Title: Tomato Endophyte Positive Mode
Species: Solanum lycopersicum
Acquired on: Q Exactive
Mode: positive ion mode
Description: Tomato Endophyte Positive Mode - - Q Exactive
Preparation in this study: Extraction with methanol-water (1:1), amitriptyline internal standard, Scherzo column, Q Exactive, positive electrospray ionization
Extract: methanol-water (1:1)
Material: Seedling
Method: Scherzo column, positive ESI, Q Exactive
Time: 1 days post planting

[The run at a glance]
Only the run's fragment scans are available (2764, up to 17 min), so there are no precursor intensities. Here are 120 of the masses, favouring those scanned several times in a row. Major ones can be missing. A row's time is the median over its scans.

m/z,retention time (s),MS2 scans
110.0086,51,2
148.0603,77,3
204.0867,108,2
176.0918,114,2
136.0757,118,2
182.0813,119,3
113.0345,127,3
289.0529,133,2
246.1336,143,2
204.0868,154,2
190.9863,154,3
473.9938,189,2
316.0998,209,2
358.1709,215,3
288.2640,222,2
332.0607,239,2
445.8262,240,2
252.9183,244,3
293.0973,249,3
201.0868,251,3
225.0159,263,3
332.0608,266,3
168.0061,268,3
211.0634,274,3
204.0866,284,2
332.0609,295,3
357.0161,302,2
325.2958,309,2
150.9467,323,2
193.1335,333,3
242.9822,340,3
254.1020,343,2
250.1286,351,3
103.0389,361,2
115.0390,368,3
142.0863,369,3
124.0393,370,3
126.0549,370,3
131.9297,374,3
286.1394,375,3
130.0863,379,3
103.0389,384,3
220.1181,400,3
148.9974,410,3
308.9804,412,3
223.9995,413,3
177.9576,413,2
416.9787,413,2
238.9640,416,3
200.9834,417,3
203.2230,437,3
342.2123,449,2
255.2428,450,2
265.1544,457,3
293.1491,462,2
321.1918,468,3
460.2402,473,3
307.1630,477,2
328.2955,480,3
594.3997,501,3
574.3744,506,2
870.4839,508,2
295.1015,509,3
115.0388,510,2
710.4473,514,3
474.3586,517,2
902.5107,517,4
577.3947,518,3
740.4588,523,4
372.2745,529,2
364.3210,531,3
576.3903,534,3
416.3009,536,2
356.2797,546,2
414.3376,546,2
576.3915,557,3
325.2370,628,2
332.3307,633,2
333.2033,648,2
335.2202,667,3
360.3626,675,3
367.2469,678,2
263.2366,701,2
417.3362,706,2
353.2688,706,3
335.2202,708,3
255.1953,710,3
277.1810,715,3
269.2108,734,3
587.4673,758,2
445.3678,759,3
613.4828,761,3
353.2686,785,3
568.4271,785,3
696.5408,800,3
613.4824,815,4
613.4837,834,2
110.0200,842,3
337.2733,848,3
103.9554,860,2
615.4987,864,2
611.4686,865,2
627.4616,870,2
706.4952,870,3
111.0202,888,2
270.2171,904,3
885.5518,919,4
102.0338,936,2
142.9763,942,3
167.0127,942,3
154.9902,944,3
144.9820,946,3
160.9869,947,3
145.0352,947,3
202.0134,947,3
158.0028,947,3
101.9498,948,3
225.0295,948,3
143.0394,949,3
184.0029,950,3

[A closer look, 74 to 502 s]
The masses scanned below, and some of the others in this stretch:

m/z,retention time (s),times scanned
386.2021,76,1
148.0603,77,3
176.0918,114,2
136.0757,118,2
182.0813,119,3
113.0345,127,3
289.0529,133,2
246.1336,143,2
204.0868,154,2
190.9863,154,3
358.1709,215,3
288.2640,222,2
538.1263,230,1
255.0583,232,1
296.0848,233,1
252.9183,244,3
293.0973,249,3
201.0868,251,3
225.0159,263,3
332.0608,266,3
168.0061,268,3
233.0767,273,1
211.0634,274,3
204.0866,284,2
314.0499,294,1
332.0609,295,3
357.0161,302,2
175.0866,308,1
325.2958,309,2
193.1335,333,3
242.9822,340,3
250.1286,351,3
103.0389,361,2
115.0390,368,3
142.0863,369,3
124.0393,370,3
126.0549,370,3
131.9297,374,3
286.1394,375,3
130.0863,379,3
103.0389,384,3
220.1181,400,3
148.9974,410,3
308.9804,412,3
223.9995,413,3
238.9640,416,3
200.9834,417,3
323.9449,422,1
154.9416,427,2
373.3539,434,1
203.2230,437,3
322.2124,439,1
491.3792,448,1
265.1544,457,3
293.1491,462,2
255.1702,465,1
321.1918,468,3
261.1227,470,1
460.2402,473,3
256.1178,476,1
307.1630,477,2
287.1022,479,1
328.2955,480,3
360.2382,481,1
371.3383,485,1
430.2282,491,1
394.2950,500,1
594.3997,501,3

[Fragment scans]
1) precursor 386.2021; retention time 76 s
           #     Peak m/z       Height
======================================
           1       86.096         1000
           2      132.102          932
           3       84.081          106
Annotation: Formula only (level 4): ion C15H32NO10+; adduct uncertain.

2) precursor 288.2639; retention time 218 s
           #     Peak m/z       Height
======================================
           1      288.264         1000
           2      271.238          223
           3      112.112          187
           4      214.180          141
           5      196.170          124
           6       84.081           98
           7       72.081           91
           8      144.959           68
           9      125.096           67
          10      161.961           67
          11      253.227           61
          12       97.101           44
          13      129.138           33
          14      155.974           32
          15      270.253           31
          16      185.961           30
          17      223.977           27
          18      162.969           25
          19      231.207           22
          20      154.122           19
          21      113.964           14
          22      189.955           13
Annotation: Ion C15H34N3O2+, likely [M+H]+ of C15H33N3O2; structure open.
Fragment ions:
  72.081 = C4H10N+
  84.081 = C5H10N+
  97.101 = C7H13+
  112.112 = C7H14N+
  125.096 = C8H13O+
  129.138 = C7H17N2+
  154.122 = C9H16NO+
  196.170 = C12H22NO+
  214.180 = C12H24NO2+
  231.207 = C12H27N2O2+
  253.227 = C15H29N2O+
  270.253 = C15H32N3O+
  271.238 = C15H31N2O2+
  288.264 = C15H34N3O2+ precursor

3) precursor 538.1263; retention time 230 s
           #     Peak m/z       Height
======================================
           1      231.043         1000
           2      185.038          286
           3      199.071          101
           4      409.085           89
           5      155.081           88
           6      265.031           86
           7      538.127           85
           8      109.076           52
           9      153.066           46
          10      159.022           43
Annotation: Ion C18H28N5O10S2+, likely [M+H]+ of C18H27N5O10S2; structure open. Class: Carboxylic acids and derivatives.
Fragment ions:
  109.076 = C6H9N2+
  153.066 = C7H9N2O2+
  155.081 = C7H11N2O2+
  199.071 = C8H11N2O4+
  409.085 = C13H21N4O7S2+
  538.127 = C18H28N5O10S2+ precursor

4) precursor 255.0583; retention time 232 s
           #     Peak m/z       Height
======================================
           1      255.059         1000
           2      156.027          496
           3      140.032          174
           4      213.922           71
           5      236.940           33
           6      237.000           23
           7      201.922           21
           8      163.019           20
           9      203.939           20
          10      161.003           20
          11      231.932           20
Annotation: Ion C8H12N2NaO6+, likely [M+Na]+ of C8H12N2O6; structure open. Class: Carboxylic acids and derivatives.
Fragment ions:
  140.032 = C4H7NNaO3+
  156.027 = C4H7NNaO4+
  255.059 = C8H12N2NaO6+ precursor
Candidates for C8H12N2O6 [M+Na]+, with the chance of each:
  2-[(2-acetamidoacetyl)amino]butanedioic acid, CC(=O)NCC(=O)NC(CC(=O)O)C(=O)O (0.43)
  2-(2-formamidopropanoylamino)butanedioic acid, CC(NC=O)C(=O)NC(CC(=O)O)C(=O)O (0.05)
  other (0.52)

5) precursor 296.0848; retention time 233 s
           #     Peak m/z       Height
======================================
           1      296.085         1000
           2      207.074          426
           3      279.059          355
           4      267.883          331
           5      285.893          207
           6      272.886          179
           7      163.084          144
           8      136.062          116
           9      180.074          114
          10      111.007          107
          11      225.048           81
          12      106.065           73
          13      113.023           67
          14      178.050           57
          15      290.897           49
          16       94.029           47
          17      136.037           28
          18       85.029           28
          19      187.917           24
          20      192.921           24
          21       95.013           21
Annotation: Ion formula C10H15N3NaO6+; adduct and structure open. This ion alone may not settle the call.
Fragment ions:
  85.029 = C4H5O2+
  94.029 = C5H4NO+
  95.013 = C5H3O2+
  106.065 = C7H8N+
  111.007 = C5H3O3+
  113.023 = C5H5O3+
  136.037 = C5H7NNaO2+
  163.084 = C7H12N2NaO+
  178.050 = C9H8NO3+
  180.074 = C6H11N3NaO2+
  207.074 = C8H12N2NaO3+
  225.048 = C7H10N2NaO5+
  279.059 = C10H12N2NaO6+
  296.085 = C10H15N3NaO6+ precursor

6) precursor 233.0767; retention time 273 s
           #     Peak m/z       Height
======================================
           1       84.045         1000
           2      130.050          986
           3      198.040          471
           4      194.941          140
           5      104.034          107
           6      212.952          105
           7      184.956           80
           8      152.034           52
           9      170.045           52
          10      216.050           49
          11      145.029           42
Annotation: Ion C8H13N2O6+, likely [M+H]+ of C8H12N2O6; structure open. Class: Carboxylic acids and derivatives.
Fragment ions:
  84.045 = C4H6NO+
  104.034 = C3H6NO3+
  130.050 = C5H8NO3+
  152.034 = C7H6NO3+
  170.045 = C7H8NO4+
  198.040 = C8H8NO5+
  216.050 = C8H10NO6+
Candidates for C8H12N2O6 [M+H]+, with the chance of each:
  5-amino-2-[(2-carboxyacetyl)amino]-5-oxopentanoic acid, NC(=O)CCC(NC(=O)CC(=O)O)C(=O)O (in silico) (0.19)
  other (0.81)

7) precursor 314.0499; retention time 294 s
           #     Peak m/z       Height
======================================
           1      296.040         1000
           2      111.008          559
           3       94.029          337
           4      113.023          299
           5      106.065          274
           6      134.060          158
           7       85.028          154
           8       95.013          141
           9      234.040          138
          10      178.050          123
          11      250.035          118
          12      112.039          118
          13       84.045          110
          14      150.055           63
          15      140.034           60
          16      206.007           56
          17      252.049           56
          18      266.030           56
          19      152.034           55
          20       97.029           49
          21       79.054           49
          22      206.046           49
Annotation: Best ion formula, uncertain: C12H12NO9+. This ion alone may not settle the call.
Fragment ions:
  79.054 = C6H7+
  84.045 = C4H6NO+
  85.028 = C4H5O2+
  94.029 = C5H4NO+
  95.013 = C5H3O2+
  97.029 = C5H5O2+
  106.065 = C7H8N+
  111.008 = C5H3O3+
  112.039 = C5H6NO2+
  113.023 = C5H5O3+
  134.060 = C8H8NO+
  140.034 = C6H6NO3+
  150.055 = C8H8NO2+
  152.034 = C7H6NO3+
  178.050 = C9H8NO3+
  206.046 = C10H8NO4+
  234.040 = C11H8NO5+
  250.035 = C11H8NO6+
  252.049 = C11H10NO6+
  266.030 = C11H8NO7+
  296.040 = C12H10NO8+

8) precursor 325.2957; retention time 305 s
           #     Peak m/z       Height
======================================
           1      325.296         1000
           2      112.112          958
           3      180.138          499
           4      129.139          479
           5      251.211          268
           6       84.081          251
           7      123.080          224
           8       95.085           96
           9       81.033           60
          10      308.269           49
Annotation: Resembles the [M+H-H2O]+ spectrum of FA 8:2;O amide of spermine (m/z 323.2805); the precursor differs by +H2. 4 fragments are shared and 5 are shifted. That gives C18H37N4O+. Reads as two more hydrogens (a reduced form). The link is tentative.
Fragment ions:
  84.081 = C5H10N+
  95.085 = C7H11+
  112.112 = C7H14N+
  123.080 = C8H11O+
  129.139 = C7H17N2+
  180.138 = C11H18NO+
  251.211 = C15H27N2O+
  325.296 = C18H37N4O+ precursor

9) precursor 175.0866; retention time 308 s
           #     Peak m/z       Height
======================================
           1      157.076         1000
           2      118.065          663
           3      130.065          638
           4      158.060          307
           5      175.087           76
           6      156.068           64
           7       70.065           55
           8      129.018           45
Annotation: Ion C10H11N2O+, likely [M+H]+ of C10H10N2O; structure open.
Fragment ions:
  70.065 = C4H8N+
  118.065 = C8H8N+
  130.065 = C9H8N+
  157.076 = C10H9N2+
  158.060 = C10H8NO+
  175.087 = C10H11N2O+ precursor
Candidates for C10H10N2O [M+H]+, with the chance of each:
  2-amino-1-(1H-indol-3-yl)ethanone, NCC(=O)c1c[nH]c2ccccc12 (0.33)
  other (0.67)

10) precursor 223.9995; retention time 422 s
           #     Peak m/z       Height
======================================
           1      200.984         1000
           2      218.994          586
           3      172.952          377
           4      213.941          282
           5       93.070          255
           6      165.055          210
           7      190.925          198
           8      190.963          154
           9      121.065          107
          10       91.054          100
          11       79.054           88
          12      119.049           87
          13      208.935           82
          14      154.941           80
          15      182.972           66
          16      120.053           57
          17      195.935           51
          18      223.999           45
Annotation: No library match. No formula scored well.

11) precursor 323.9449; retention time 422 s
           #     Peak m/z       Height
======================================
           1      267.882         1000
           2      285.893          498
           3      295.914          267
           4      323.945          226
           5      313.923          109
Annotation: Reads as inorganic or metal-containing ion.

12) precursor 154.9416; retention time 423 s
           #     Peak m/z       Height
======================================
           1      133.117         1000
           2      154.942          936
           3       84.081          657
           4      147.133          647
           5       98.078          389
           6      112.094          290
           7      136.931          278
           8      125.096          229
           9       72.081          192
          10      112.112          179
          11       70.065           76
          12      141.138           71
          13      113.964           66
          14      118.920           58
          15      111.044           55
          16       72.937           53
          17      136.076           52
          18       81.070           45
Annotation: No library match. No formula scored well. Precursor loses H2O to 136.931.

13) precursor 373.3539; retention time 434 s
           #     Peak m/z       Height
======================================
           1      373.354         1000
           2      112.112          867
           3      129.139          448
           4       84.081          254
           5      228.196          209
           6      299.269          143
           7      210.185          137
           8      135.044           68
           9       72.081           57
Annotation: Ion C20H45N4O2+, likely [M+H]+ of C20H44N4O2; structure open. Class: Fatty Acyls.
Fragment ions:
  72.081 = C4H10N+
  84.081 = C5H10N+
  112.112 = C7H14N+
  129.139 = C7H17N2+
  135.044 = C8H7O2+
  228.196 = C13H26NO2+
  299.269 = C17H35N2O2+
  373.354 = C20H45N4O2+ precursor
Candidates for C20H44N4O2 [M+H]+, with the chance of each:
  CCCCCC(O)CCCC(=O)NCCCNCCCCNCCCN (in silico) (0.09)
  CCCCCCC(O)CCC(=O)NCCCNCCCCNCCCN (in silico) (0.06)
  other (0.85)

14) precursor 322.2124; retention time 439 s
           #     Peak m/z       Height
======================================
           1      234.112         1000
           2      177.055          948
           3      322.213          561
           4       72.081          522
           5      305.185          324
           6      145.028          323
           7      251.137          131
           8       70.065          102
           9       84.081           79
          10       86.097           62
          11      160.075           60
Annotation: Ion C17H28N3O3+, likely [M+H]+ of C17H27N3O3; structure open. Class: Phenols.
Fragment ions:
  70.065 = C4H8N+
  72.081 = C4H10N+
  84.081 = C5H10N+
  86.097 = C5H12N+
  145.028 = C9H5O2+
  160.075 = C10H10NO+
  177.055 = C10H9O3+
  234.112 = C13H16NO3+
  305.185 = C17H25N2O3+
  322.213 = C17H28N3O3+ precursor
Candidates for C17H27N3O3 [M+H]+, with the chance of each:
  COc1cc(C=CC(=O)NCCCNCCCCN)ccc1O (in silico) (0.18)
  COc1cc(C=CC(=O)NCCCCNCCCN)ccc1O (0.16)
  other (0.66)

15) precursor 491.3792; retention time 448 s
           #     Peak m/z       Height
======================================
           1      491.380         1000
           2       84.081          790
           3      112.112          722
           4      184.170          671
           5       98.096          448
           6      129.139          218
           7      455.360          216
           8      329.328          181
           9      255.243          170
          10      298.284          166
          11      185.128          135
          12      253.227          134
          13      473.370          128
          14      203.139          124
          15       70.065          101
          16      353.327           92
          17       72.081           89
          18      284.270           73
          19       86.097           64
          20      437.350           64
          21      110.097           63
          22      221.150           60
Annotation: Ion C24H51N4O6+, likely [M+H]+ of C24H50N4O6; structure open.
Fragment ions:
  70.065 = C4H8N+
  72.081 = C4H10N+
  84.081 = C5H10N+
  86.097 = C5H12N+
  98.096 = C6H12N+
  110.097 = C7H12N+
  112.112 = C7H14N+
  129.139 = C7H17N2+
  184.170 = C11H22NO+
  185.128 = C9H17N2O2+
  203.139 = C9H19N2O3+
  221.150 = C9H21N2O4+
  253.227 = C15H29N2O+
  255.243 = C15H31N2O+
  284.270 = C16H34N3O+
  298.284 = C17H36N3O+
  329.328 = C18H41N4O+
  353.327 = C20H41N4O+
  437.350 = C24H45N4O3+
  455.360 = C24H47N4O4+
  473.370 = C24H49N4O5+
  491.380 = C24H51N4O6+ precursor

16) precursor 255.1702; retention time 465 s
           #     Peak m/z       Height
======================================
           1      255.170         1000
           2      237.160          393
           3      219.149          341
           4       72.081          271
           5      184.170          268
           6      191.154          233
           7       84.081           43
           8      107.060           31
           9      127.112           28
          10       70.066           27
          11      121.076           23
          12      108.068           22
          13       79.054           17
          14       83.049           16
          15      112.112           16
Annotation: Ion formula C13H23N2O3+; adduct and structure open.
Fragment ions:
  70.066 = C4H8N+
  72.081 = C4H10N+
  79.054 = C6H7+
  83.049 = C5H7O+
  84.081 = C5H10N+
  107.060 = C6H7N2+
  112.112 = C7H14N+
  121.076 = C7H9N2+
  127.112 = C8H15O+
  184.170 = C11H22NO+
  191.154 = C12H19N2+
  219.149 = C13H19N2O+
  237.160 = C13H21N2O2+
  255.170 = C13H23N2O3+ precursor
Candidates for C13H22N2O3 [M+H]+, with the chance of each:
  O=C(O)CCCCCCCCC(O)c1cnc[nH]1 (in silico) (0.11)
  other (0.89)

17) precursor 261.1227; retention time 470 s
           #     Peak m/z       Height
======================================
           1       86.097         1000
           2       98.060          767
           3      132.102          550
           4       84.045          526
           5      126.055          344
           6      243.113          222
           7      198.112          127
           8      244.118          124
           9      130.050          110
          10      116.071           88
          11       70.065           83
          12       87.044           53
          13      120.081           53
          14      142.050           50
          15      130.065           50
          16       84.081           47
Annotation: Best ion formula, uncertain: C14H17N2O3+.
Fragment ions:
  70.065 = C4H8N+
  84.045 = C4H6NO+
  84.081 = C5H10N+
  86.097 = C5H12N+
  87.044 = C4H7O2+
  98.060 = C5H8NO+
  116.071 = C5H10NO2+
  120.081 = C8H10N+
  126.055 = C6H8NO2+
  130.050 = C5H8NO3+
  130.065 = C9H8N+
  142.050 = C6H8NO3+
  243.113 = C14H15N2O2+

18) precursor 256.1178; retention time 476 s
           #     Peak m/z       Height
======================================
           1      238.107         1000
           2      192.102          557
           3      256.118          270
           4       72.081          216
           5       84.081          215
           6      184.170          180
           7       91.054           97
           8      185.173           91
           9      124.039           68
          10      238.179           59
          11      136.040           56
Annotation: Ion C12H18NO5+, likely [M+H]+ of C12H17NO5; structure open.
Fragment ions:
  72.081 = C4H10N+
  84.081 = C5H10N+
  91.054 = C7H7+
  124.039 = C6H6NO2+
  136.040 = C7H6NO2+
  192.102 = C11H14NO2+
  238.107 = C12H16NO4+
  256.118 = C12H18NO5+ precursor

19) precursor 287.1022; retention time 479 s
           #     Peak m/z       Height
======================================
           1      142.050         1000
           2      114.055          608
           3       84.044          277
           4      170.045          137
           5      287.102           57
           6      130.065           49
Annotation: Best ion formula, uncertain: C15H15N2O4+.
Fragment ions:
  84.044 = C4H6NO+
  114.055 = C5H8NO2+
  130.065 = C9H8N+
  142.050 = C6H8NO3+
  170.045 = C7H8NO4+
  287.102 = C15H15N2O4+ precursor

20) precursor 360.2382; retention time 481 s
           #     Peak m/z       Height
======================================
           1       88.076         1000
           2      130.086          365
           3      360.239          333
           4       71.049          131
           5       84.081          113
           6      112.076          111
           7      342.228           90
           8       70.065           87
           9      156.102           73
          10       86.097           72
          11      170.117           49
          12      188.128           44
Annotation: Best ion formula, uncertain: C18H34NO6+.
Fragment ions:
  70.065 = C4H8N+
  71.049 = C4H7O+
  84.081 = C5H10N+
  86.097 = C5H12N+
  88.076 = C4H10NO+
  112.076 = C6H10NO+
  130.086 = C6H12NO2+
  156.102 = C8H14NO2+
  170.117 = C9H16NO2+
  188.128 = C9H18NO3+
  342.228 = C18H32NO5+
  360.239 = C18H34NO6+ precursor

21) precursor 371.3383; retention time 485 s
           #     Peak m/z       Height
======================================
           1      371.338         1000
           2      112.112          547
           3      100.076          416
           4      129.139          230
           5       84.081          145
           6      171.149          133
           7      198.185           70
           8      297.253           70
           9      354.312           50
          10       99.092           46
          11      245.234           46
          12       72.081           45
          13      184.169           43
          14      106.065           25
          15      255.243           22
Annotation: Ion C20H43N4O2+, likely [M+H]+ of C20H42N4O2; structure open.
Fragment ions:
  72.081 = C4H10N+
  84.081 = C5H10N+
  99.092 = C5H11N2+
  100.076 = C5H10NO+
  106.065 = C7H8N+
  112.112 = C7H14N+
  129.139 = C7H17N2+
  171.149 = C9H19N2O+
  184.169 = C11H22NO+
  198.185 = C12H24NO+
  245.234 = C12H29N4O+
  255.243 = C15H31N2O+
  297.253 = C17H33N2O2+
  354.312 = C20H40N3O2+
  371.338 = C20H43N4O2+ precursor

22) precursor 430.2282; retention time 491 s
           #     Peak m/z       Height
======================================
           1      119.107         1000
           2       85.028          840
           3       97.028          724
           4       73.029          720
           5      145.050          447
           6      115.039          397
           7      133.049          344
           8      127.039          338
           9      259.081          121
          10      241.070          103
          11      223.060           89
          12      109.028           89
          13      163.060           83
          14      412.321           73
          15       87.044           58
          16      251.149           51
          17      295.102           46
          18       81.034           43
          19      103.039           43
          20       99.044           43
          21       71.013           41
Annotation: Level 3: related to the [M+NH4]+ ion of 3-Hexenylvicianoside, CCC=CCCOC1OC(COC2OCC(O)C(O)C2O)C(O)C(O)C1O, with +H2O (+18.0106 Da). (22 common, 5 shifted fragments) Ion formula C17H36NO11+. The link is tentative.
Fragment ions:
  73.029 = C3H5O2+
  85.028 = C4H5O2+
  87.044 = C4H7O2+
  97.028 = C5H5O2+
  99.044 = C5H7O2+
  103.039 = C4H7O3+
  109.028 = C6H5O2+
  115.039 = C5H7O3+
  119.107 = C6H15O2+
  127.039 = C6H7O3+
  133.049 = C5H9O4+
  145.050 = C6H9O4+
  163.060 = C6H11O5+
  223.060 = C11H11O5+
  251.149 = C11H23O6+

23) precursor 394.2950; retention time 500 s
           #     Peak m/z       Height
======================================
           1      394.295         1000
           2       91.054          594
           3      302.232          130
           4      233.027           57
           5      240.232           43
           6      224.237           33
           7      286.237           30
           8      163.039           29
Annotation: Ion formula C23H40NO4+; adduct and structure open.
Fragment ions:
  91.054 = C7H7+
  163.039 = C9H7O3+
  224.237 = C15H30N+
  240.232 = C15H30NO+
  286.237 = C16H32NO3+
  302.232 = C16H32NO4+
  394.295 = C23H40NO4+ precursor

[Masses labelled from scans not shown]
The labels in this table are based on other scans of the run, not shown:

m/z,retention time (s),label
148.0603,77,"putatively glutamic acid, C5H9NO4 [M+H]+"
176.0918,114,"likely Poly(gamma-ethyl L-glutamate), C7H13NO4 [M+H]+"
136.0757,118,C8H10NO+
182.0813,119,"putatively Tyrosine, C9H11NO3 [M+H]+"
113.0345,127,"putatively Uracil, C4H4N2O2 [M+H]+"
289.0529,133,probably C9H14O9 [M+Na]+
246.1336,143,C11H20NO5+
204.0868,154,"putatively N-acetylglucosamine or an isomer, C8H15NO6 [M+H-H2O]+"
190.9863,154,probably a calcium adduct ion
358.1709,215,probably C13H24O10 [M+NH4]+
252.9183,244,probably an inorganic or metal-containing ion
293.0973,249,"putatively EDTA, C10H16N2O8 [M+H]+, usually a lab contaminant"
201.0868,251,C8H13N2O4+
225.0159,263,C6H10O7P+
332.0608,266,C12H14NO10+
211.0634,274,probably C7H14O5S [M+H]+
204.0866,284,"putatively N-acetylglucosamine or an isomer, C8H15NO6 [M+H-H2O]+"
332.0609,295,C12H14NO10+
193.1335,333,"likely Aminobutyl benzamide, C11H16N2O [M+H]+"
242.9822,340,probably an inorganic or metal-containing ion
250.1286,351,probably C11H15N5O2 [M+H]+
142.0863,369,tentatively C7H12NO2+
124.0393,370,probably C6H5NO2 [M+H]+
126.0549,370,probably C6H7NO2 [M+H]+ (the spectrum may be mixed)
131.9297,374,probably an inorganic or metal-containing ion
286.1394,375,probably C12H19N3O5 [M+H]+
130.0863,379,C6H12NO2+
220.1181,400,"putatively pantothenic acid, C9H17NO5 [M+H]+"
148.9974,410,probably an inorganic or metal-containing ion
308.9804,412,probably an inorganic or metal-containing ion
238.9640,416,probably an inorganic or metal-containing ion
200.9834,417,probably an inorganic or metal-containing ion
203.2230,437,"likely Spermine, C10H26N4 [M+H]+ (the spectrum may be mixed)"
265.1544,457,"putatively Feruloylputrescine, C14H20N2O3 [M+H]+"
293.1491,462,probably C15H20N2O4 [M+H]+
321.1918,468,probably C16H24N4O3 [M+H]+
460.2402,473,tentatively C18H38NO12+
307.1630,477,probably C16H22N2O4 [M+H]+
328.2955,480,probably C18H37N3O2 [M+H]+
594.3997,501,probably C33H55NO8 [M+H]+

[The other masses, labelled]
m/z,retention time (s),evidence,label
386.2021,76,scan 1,C15H32NO10+
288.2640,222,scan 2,probably C15H33N3O2 [M+H]+
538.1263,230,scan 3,probably C18H27N5O10S2 [M+H]+
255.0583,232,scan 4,probably C8H12N2O6 [M+Na]+
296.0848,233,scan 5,probably C10H15N3NaO6+
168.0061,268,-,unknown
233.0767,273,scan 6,probably C8H12N2O6 [M+H]+
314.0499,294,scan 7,tentatively C12H12NO9+
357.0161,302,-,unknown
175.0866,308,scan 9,probably C10H10N2O [M+H]+
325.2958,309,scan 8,C18H37N4O+
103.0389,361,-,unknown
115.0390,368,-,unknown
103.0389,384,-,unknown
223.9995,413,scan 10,unknown
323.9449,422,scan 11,probably an inorganic or metal-containing ion
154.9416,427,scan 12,unknown
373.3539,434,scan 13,probably C20H44N4O2 [M+H]+
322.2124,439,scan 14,probably C17H27N3O3 [M+H]+
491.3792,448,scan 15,probably C24H50N4O6 [M+H]+
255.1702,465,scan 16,C13H23N2O3+
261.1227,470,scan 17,tentatively C14H17N2O3+
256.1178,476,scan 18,probably C12H17NO5 [M+H]+
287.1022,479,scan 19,tentatively C15H15N2O4+
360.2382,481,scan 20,tentatively C18H34NO6+
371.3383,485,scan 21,probably C20H42N4O2 [M+H]+
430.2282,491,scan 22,C17H36NO11+
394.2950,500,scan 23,C23H40NO4+